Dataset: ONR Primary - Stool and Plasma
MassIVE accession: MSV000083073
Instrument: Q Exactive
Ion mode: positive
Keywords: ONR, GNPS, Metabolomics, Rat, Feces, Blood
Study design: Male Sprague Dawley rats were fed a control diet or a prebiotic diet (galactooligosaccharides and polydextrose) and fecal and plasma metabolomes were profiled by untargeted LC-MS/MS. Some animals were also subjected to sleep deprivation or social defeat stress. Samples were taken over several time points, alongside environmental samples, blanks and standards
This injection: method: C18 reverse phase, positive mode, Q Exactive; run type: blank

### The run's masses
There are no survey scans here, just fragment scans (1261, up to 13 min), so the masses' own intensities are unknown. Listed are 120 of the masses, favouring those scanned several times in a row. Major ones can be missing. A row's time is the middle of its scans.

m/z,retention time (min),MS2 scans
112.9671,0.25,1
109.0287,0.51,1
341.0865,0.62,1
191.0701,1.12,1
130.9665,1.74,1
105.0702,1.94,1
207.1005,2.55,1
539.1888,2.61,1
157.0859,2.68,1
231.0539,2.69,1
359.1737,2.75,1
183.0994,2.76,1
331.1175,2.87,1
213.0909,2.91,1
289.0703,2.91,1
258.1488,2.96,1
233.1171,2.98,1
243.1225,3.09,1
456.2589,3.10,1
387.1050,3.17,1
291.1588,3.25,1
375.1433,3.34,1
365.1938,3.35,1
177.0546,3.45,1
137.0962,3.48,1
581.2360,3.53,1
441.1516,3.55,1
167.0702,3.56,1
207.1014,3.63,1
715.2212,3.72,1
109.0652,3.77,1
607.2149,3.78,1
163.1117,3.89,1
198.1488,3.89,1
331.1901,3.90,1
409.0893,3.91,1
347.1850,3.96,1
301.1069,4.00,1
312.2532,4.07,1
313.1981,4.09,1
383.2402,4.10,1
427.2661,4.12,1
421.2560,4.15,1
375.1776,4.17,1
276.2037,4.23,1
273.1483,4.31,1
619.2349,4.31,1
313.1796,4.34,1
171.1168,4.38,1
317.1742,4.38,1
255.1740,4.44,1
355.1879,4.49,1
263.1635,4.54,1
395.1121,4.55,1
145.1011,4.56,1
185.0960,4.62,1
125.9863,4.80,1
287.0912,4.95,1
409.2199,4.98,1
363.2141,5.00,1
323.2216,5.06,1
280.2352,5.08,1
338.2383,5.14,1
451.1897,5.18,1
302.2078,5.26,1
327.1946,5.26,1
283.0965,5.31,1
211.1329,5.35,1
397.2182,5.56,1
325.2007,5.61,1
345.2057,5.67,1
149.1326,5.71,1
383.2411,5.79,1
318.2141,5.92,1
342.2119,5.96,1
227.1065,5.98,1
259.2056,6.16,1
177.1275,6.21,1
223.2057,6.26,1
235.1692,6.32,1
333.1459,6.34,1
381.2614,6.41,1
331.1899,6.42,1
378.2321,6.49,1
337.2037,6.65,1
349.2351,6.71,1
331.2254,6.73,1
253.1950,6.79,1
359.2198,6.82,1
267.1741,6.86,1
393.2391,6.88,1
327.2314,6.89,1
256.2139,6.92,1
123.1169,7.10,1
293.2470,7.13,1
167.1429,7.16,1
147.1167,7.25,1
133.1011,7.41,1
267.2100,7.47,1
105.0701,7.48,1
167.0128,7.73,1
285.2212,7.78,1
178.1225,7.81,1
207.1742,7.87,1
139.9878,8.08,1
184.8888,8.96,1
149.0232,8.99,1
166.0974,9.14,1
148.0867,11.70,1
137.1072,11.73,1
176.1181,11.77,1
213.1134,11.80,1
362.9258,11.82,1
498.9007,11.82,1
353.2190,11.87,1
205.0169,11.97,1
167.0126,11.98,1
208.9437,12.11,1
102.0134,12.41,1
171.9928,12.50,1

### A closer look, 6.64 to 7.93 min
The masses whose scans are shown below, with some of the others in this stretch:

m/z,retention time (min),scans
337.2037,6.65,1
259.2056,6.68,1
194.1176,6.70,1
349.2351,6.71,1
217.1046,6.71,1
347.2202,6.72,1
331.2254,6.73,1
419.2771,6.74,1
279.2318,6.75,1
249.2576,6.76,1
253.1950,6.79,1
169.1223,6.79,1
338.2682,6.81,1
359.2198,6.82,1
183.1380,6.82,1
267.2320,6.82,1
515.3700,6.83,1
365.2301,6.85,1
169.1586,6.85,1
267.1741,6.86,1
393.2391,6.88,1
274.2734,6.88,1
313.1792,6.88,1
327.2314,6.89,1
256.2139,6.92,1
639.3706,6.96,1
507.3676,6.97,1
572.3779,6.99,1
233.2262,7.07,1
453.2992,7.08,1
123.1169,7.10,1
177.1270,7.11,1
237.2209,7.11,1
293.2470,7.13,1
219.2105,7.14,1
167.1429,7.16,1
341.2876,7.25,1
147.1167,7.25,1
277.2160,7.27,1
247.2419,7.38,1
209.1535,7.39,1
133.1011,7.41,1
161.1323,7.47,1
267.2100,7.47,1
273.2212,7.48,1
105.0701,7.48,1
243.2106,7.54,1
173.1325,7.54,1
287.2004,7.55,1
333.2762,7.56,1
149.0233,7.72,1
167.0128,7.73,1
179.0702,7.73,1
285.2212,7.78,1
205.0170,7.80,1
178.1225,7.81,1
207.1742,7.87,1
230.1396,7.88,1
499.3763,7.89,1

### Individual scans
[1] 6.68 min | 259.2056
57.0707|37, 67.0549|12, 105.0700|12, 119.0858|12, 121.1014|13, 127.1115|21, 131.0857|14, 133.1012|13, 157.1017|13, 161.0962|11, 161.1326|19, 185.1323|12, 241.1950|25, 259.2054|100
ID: Ion formula C18H27O+; adduct and structure open.
Assigned peaks: 57.0707 C4H9+; 67.0549 C5H7+; 105.0700 C8H9+; 119.0858 C9H11+; 121.1014 C9H13+; 127.1115 C8H15O+; 131.0857 C10H11+; 133.1012 C10H13+; 157.1017 C12H13+; 161.0962 C11H13O+ loss of C7H14; 161.1326 C12H17+ loss of C6H10O; 185.1323 C14H17+ loss of C4H10O; 241.1950 C18H25+ loss of H2O; 259.2054 C18H27O+ (precursor)

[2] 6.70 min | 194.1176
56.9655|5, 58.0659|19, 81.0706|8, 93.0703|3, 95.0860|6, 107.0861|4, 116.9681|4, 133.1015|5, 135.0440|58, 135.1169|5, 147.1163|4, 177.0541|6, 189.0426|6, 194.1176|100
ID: Ion formula C11H16NO2+; adduct and structure open.
Assigned peaks: 58.0659 C3H8N+; 81.0706 C6H9+; 93.0703 C7H9+; 95.0860 C7H11+ loss of C4H5NO2; 107.0861 C8H11+ loss of C3H5NO2; 133.1015 C10H13+ loss of CH3NO2; 135.0440 C8H7O2+ loss of C3H9N; 135.1169 C10H15+ loss of CHNO2; 194.1176 C11H16NO2+ (precursor)

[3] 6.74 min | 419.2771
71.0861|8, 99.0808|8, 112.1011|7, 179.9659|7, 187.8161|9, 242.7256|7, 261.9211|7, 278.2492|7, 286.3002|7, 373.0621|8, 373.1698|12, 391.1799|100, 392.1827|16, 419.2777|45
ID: Best ion formula, uncertain: C23H40NaO5+. Another ion of the same compound would help confirm this. Much of the strong signal is not assigned to this ion.

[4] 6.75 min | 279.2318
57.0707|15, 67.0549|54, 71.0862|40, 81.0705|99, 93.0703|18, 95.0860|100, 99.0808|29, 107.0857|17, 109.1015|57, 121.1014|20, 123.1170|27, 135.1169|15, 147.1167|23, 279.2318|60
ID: Ion formula C18H31O2+; adduct and structure open. Likely class: Fatty Acyls.
Assigned peaks: 57.0707 C4H9+; 67.0549 C5H7+; 71.0862 C5H11+; 81.0705 C6H9+; 93.0703 C7H9+; 95.0860 C7H11+; 99.0808 C6H11O+; 107.0857 C8H11+; 109.1015 C8H13+; 121.1014 C9H13+; 123.1170 C9H15+; 135.1169 C10H15+; 147.1167 C11H15+; 279.2318 C18H31O2+ (precursor)

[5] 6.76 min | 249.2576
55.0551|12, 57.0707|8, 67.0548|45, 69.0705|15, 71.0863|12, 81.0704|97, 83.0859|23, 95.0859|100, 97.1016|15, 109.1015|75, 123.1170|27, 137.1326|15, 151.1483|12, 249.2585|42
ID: Ion formula C18H33+; adduct and structure open.
Assigned peaks: 55.0551 C4H7+; 57.0707 C4H9+; 67.0548 C5H7+; 69.0705 C5H9+; 71.0863 C5H11+; 81.0704 C6H9+; 83.0859 C6H11+; 95.0859 C7H11+; 97.1016 C7H13+; 109.1015 C8H13+; 123.1170 C9H15+; 137.1326 C10H17+; 151.1483 C11H19+ loss of C7H14; 249.2585 C18H33+ (precursor)

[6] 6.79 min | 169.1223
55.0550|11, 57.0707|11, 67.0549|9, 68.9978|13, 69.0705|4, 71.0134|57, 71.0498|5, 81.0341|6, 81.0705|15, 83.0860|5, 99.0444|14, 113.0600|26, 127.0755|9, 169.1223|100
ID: Ion formula C10H17O2+; adduct and structure open.
Assigned peaks: 55.0550 C4H7+; 57.0707 C4H9+; 67.0549 C5H7+; 68.9978 C3HO2+; 69.0705 C5H9+; 71.0134 C3H3O2+ loss of C7H14; 71.0498 C4H7O+ loss of C6H10O; 81.0341 C5H5O+ loss of C5H12O; 81.0705 C6H9+ loss of C4H8O2; 83.0860 C6H11+ loss of C4H6O2; 99.0444 C5H7O2+ loss of C5H10; 113.0600 C6H9O2+ loss of C4H8; 127.0755 C7H11O2+ loss of C3H6; 169.1223 C10H17O2+ (precursor)

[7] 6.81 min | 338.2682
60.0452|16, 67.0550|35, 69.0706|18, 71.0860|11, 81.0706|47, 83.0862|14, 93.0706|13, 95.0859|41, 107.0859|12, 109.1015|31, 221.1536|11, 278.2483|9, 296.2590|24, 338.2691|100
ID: Ion formula C20H36NO3+; adduct and structure open.
Assigned peaks: 60.0452 C2H6NO+; 67.0550 C5H7+; 69.0706 C5H9+; 71.0860 C5H11+; 81.0706 C6H9+; 83.0862 C6H11+; 93.0706 C7H9+; 95.0859 C7H11+; 107.0859 C8H11+; 109.1015 C8H13+; 221.1536 C14H21O2+; 278.2483 C18H32NO+ loss of C2H4O2; 296.2590 C18H34NO2+ loss of C2H2O; 338.2691 C20H36NO3+ (precursor)

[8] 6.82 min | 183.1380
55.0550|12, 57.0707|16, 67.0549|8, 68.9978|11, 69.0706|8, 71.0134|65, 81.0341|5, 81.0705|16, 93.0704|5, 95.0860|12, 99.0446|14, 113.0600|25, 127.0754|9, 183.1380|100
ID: Ion formula C11H19O2+; adduct and structure open.
Assigned peaks: 55.0550 C4H7+; 57.0707 C4H9+; 67.0549 C5H7+; 68.9978 C3HO2+; 69.0706 C5H9+; 71.0134 C3H3O2+; 81.0341 C5H5O+; 81.0705 C6H9+; 93.0704 C7H9+ loss of C4H10O2; 95.0860 C7H11+ loss of C4H8O2; 99.0446 C5H7O2+ loss of C6H12; 113.0600 C6H9O2+ loss of C5H10; 127.0754 C7H11O2+ loss of C4H8; 183.1380 C11H19O2+ (precursor)

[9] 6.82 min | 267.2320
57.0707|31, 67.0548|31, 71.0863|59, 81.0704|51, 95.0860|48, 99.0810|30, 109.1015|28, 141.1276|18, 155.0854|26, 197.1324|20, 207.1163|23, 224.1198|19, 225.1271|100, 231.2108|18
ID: Ion formula C17H31O2+; adduct and structure open.
Assigned peaks: 57.0707 C4H9+; 67.0548 C5H7+; 71.0863 C5H11+; 81.0704 C6H9+; 95.0860 C7H11+; 99.0810 C6H11O+; 109.1015 C8H13+; 141.1276 C9H17O+; 231.2108 C17H27+ loss of 2 H2O

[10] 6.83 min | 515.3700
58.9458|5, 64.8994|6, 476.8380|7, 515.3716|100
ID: Best ion formula, uncertain: C30H52NaO5+. Another ion of the same compound would help confirm this.

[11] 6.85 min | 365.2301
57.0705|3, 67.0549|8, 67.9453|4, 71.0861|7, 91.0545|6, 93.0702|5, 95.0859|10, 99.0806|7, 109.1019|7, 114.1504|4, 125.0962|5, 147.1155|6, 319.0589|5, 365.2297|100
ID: Best ion formula, uncertain: C19H34NaO5+. Another ion of the same compound would help confirm this.
Assigned peaks: 57.0705 C4H9+; 67.0549 C5H7+; 71.0861 C5H11+; 91.0545 C7H7+; 93.0702 C7H9+; 95.0859 C7H11+; 99.0806 C6H11O+; 109.1019 C8H13+; 125.0962 C8H13O+; 365.2297 C19H34NaO5+ (precursor)

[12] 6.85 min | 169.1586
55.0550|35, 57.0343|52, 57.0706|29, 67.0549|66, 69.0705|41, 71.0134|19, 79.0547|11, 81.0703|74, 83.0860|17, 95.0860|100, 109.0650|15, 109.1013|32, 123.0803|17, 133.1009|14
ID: Likely formula C11H20O ([M+H]+, ion C11H21O+).
Ranked candidates for C11H20O [M+H]+: 2-undecenal, CCCCCCCCC=CC=O, p=29%; none of these, p=71%
Assigned peaks: 55.0550 C4H7+; 57.0343 C3H5O+; 57.0706 C4H9+; 67.0549 C5H7+; 69.0705 C5H9+; 79.0547 C6H7+; 81.0703 C6H9+ loss of C5H12O; 83.0860 C6H11+ loss of C5H10O; 95.0860 C7H11+ loss of C4H10O; 109.1013 C8H13+ loss of C3H8O

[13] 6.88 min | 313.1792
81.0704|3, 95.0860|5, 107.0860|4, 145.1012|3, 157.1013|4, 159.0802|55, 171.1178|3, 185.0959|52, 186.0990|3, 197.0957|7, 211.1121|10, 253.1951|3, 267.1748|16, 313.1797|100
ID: Likely formula C20H24O3 ([M+H]+, ion C20H25O3+). Likely class: Prenol lipids.
Ranked candidates: C=C(C)c1ccc2c(c1)C(=O)CC1C(C)(C(=O)O)CCCC21C as [M+H]+ (in silico), p=9%; 15-Hydroxy-7-oxodehydroabietic acid, CC(C)(O)c1ccc2c(c1)C(=O)CC1C(C)(C(=O)O)CCCC21C as [M+H-H2O]+, p=8%; none of these, p=83%
Assigned peaks: 81.0704 C6H9+; 95.0860 C7H11+; 107.0860 C8H11+; 145.1012 C11H13+; 157.1013 C12H13+; 159.0802 C11H11O+; 171.1178 C13H15+; 185.0959 C13H13O+; 197.0957 C14H13O+; 211.1121 C15H15O+; 267.1748 C19H23O+ loss of CH2O2; 313.1797 C20H25O3+ (precursor)

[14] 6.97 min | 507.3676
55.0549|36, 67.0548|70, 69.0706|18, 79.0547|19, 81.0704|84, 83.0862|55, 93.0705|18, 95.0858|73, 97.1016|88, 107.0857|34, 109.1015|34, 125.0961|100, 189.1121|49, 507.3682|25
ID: Ion formula C30H51O6+; adduct and structure open.
Assigned peaks: 55.0549 C4H7+; 67.0548 C5H7+; 69.0706 C5H9+; 79.0547 C6H7+; 81.0704 C6H9+; 83.0862 C6H11+; 93.0705 C7H9+; 95.0858 C7H11+; 97.1016 C7H13+; 107.0857 C8H11+; 109.1015 C8H13+; 125.0961 C8H13O+; 189.1121 C9H17O4+; 507.3682 C30H51O6+ (precursor)

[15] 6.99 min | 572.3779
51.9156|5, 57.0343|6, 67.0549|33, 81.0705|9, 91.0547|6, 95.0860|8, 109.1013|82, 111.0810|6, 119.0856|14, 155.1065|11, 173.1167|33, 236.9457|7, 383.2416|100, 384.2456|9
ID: Ion formula C30H54NO9+; adduct and structure open.
Assigned peaks: 57.0343 C3H5O+; 67.0549 C5H7+; 81.0705 C6H9+; 91.0547 C7H7+; 95.0860 C7H11+; 109.1013 C8H13+; 111.0810 C7H11O+; 119.0856 C9H11+; 155.1065 C9H15O2+; 173.1167 C9H17O3+

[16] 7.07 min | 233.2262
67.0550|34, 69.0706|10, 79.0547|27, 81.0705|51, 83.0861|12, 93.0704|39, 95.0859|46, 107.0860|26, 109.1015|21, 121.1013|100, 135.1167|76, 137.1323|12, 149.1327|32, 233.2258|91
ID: Ion formula C17H29+; adduct and structure open.
Assigned peaks: 67.0550 C5H7+; 69.0706 C5H9+; 79.0547 C6H7+; 81.0705 C6H9+; 83.0861 C6H11+; 93.0704 C7H9+; 95.0859 C7H11+; 107.0860 C8H11+; 109.1015 C8H13+; 121.1013 C9H13+; 135.1167 C10H15+ loss of C7H14; 137.1323 C10H17+ loss of C7H12; 149.1327 C11H17+ loss of C6H12; 233.2258 C17H29+ (precursor)

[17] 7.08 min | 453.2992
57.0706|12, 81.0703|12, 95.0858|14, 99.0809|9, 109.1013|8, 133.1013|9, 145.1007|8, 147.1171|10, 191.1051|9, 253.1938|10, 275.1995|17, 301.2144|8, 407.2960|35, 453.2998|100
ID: Best ion formula, uncertain: C29H41O4+.
Assigned peaks: 57.0706 C4H9+; 81.0703 C6H9+; 95.0858 C7H11+; 99.0809 C6H11O+; 109.1013 C8H13+; 133.1013 C10H13+; 145.1007 C11H13+; 147.1171 C11H15+; 407.2960 C28H39O2+ loss of CH2O2; 453.2998 C29H41O4+ (precursor)

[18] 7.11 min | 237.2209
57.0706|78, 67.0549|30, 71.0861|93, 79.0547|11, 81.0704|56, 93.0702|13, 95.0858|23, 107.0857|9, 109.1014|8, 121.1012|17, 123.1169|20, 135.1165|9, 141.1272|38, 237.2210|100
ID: Ion formula C16H29O+; adduct and structure open.
Assigned peaks: 57.0706 C4H9+; 67.0549 C5H7+; 71.0861 C5H11+; 79.0547 C6H7+; 81.0704 C6H9+; 93.0702 C7H9+; 95.0858 C7H11+; 107.0857 C8H11+; 109.1014 C8H13+; 121.1012 C9H13+; 123.1169 C9H15+; 135.1165 C10H15+; 141.1272 C9H17O+ loss of C7H12; 237.2210 C16H29O+ (precursor)

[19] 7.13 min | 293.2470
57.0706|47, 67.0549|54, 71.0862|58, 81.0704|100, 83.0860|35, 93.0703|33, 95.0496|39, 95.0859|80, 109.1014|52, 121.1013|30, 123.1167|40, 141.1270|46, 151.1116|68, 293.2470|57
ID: Ion formula C19H33O2+; adduct and structure open.
Assigned peaks: 57.0706 C4H9+; 67.0549 C5H7+; 71.0862 C5H11+; 81.0704 C6H9+; 83.0860 C6H11+; 93.0703 C7H9+; 95.0496 C6H7O+; 95.0859 C7H11+; 109.1014 C8H13+; 121.1013 C9H13+; 123.1167 C9H15+; 141.1270 C9H17O+; 151.1116 C10H15O+; 293.2470 C19H33O2+ (precursor)

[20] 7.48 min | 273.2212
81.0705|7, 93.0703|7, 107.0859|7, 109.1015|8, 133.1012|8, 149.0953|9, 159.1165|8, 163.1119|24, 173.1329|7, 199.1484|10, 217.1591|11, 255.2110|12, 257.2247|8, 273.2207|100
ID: Ion formula C19H29O+; adduct and structure open.
Assigned peaks: 81.0705 C6H9+; 93.0703 C7H9+; 107.0859 C8H11+; 109.1015 C8H13+; 133.1012 C10H13+; 159.1165 C12H15+; 163.1119 C11H15O+; 173.1329 C13H17+; 199.1484 C15H19+ loss of C4H10O; 217.1591 C15H21O+ loss of C4H8; 255.2110 C19H27+ loss of H2O; 273.2207 C19H29O+ (precursor)

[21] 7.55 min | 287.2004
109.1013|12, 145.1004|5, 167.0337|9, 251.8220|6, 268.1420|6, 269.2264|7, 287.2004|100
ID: Best ion formula, uncertain: C19H27O2+.

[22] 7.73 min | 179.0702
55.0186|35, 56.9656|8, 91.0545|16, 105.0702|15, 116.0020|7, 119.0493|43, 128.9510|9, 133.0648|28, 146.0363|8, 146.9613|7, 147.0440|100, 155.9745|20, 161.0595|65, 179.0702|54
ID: Likely Coniferyl aldehyde, COc1cc(C=CC=O)ccc1O or a close isomer (C10H10O3, [M+H]+). Likely class: Phenols.
Ranked candidates for C10H10O3 [M+H]+: Coniferyl aldehyde, COc1cc(C=CC=O)ccc1O, p=24%; 3-(3-hydroxy-4-methoxyphenyl)prop-2-enal, COc1ccc(C=CC=O)cc1O, p=7%; 3-(2-hydroxy-3-methoxyphenyl)prop-2-enal, COc1cccc(C=CC=O)c1O, p=4%; none of these, p=65%
Assigned peaks: 55.0186 C3H3O+; 91.0545 C7H7+ loss of C3H4O3; 105.0702 C8H9+ loss of C2H2O3; 119.0493 C8H7O+ loss of C2H4O2; 133.0648 C9H9O+ loss of CH2O2; 147.0440 C9H7O2+ loss of CH4O; 161.0595 C10H9O2+ loss of H2O; 179.0702 C10H11O3+ (precursor)

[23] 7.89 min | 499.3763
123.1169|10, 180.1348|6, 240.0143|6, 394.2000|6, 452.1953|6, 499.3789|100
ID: Best ion formula, uncertain: C30H52NaO4+.

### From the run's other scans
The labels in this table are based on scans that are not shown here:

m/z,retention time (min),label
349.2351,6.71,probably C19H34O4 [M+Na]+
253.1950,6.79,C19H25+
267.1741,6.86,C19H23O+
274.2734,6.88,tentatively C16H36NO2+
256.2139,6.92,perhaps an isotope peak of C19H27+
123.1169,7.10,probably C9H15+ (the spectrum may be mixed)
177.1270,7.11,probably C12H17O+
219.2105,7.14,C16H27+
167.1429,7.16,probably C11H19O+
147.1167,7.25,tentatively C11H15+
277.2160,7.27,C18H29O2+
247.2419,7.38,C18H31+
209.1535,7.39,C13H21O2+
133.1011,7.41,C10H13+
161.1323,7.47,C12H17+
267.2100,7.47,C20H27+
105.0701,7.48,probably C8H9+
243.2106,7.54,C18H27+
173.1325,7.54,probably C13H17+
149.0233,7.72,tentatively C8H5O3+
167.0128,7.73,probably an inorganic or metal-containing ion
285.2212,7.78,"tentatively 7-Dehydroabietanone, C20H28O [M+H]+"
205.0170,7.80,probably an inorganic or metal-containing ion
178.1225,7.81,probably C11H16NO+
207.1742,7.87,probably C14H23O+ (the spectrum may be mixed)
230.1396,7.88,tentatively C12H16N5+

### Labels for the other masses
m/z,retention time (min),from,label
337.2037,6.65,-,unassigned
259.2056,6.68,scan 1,C18H27O+
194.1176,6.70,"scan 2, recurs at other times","C11H16NO2+ (perhaps background, or a peak's tail)"
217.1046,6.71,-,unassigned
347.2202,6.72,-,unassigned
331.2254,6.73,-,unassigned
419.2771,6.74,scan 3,tentatively C23H40NaO5+ (the spectrum may be mixed)
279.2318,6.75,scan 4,C18H31O2+
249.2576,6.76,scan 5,C18H33+
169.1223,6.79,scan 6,C10H17O2+
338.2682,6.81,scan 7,C20H36NO3+
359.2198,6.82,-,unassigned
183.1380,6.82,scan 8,C11H19O2+
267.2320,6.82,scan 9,C17H31O2+
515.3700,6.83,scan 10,tentatively C30H52NaO5+
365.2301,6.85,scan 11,tentatively C19H34NaO5+
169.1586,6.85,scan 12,probably C11H20O [M+H]+
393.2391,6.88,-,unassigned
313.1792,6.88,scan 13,probably C20H24O3 [M+H]+
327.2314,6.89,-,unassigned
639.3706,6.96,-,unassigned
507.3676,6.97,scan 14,C30H51O6+
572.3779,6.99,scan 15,C30H54NO9+
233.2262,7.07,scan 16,C17H29+
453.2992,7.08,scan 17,tentatively C29H41O4+
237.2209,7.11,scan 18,C16H29O+
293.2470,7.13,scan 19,C19H33O2+
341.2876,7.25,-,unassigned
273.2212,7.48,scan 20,C19H29O+
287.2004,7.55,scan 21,tentatively C19H27O2+
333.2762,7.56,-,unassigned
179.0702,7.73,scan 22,"likely Coniferyl aldehyde or an isomer, C10H10O3 [M+H]+"
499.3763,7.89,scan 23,tentatively C30H52NaO4+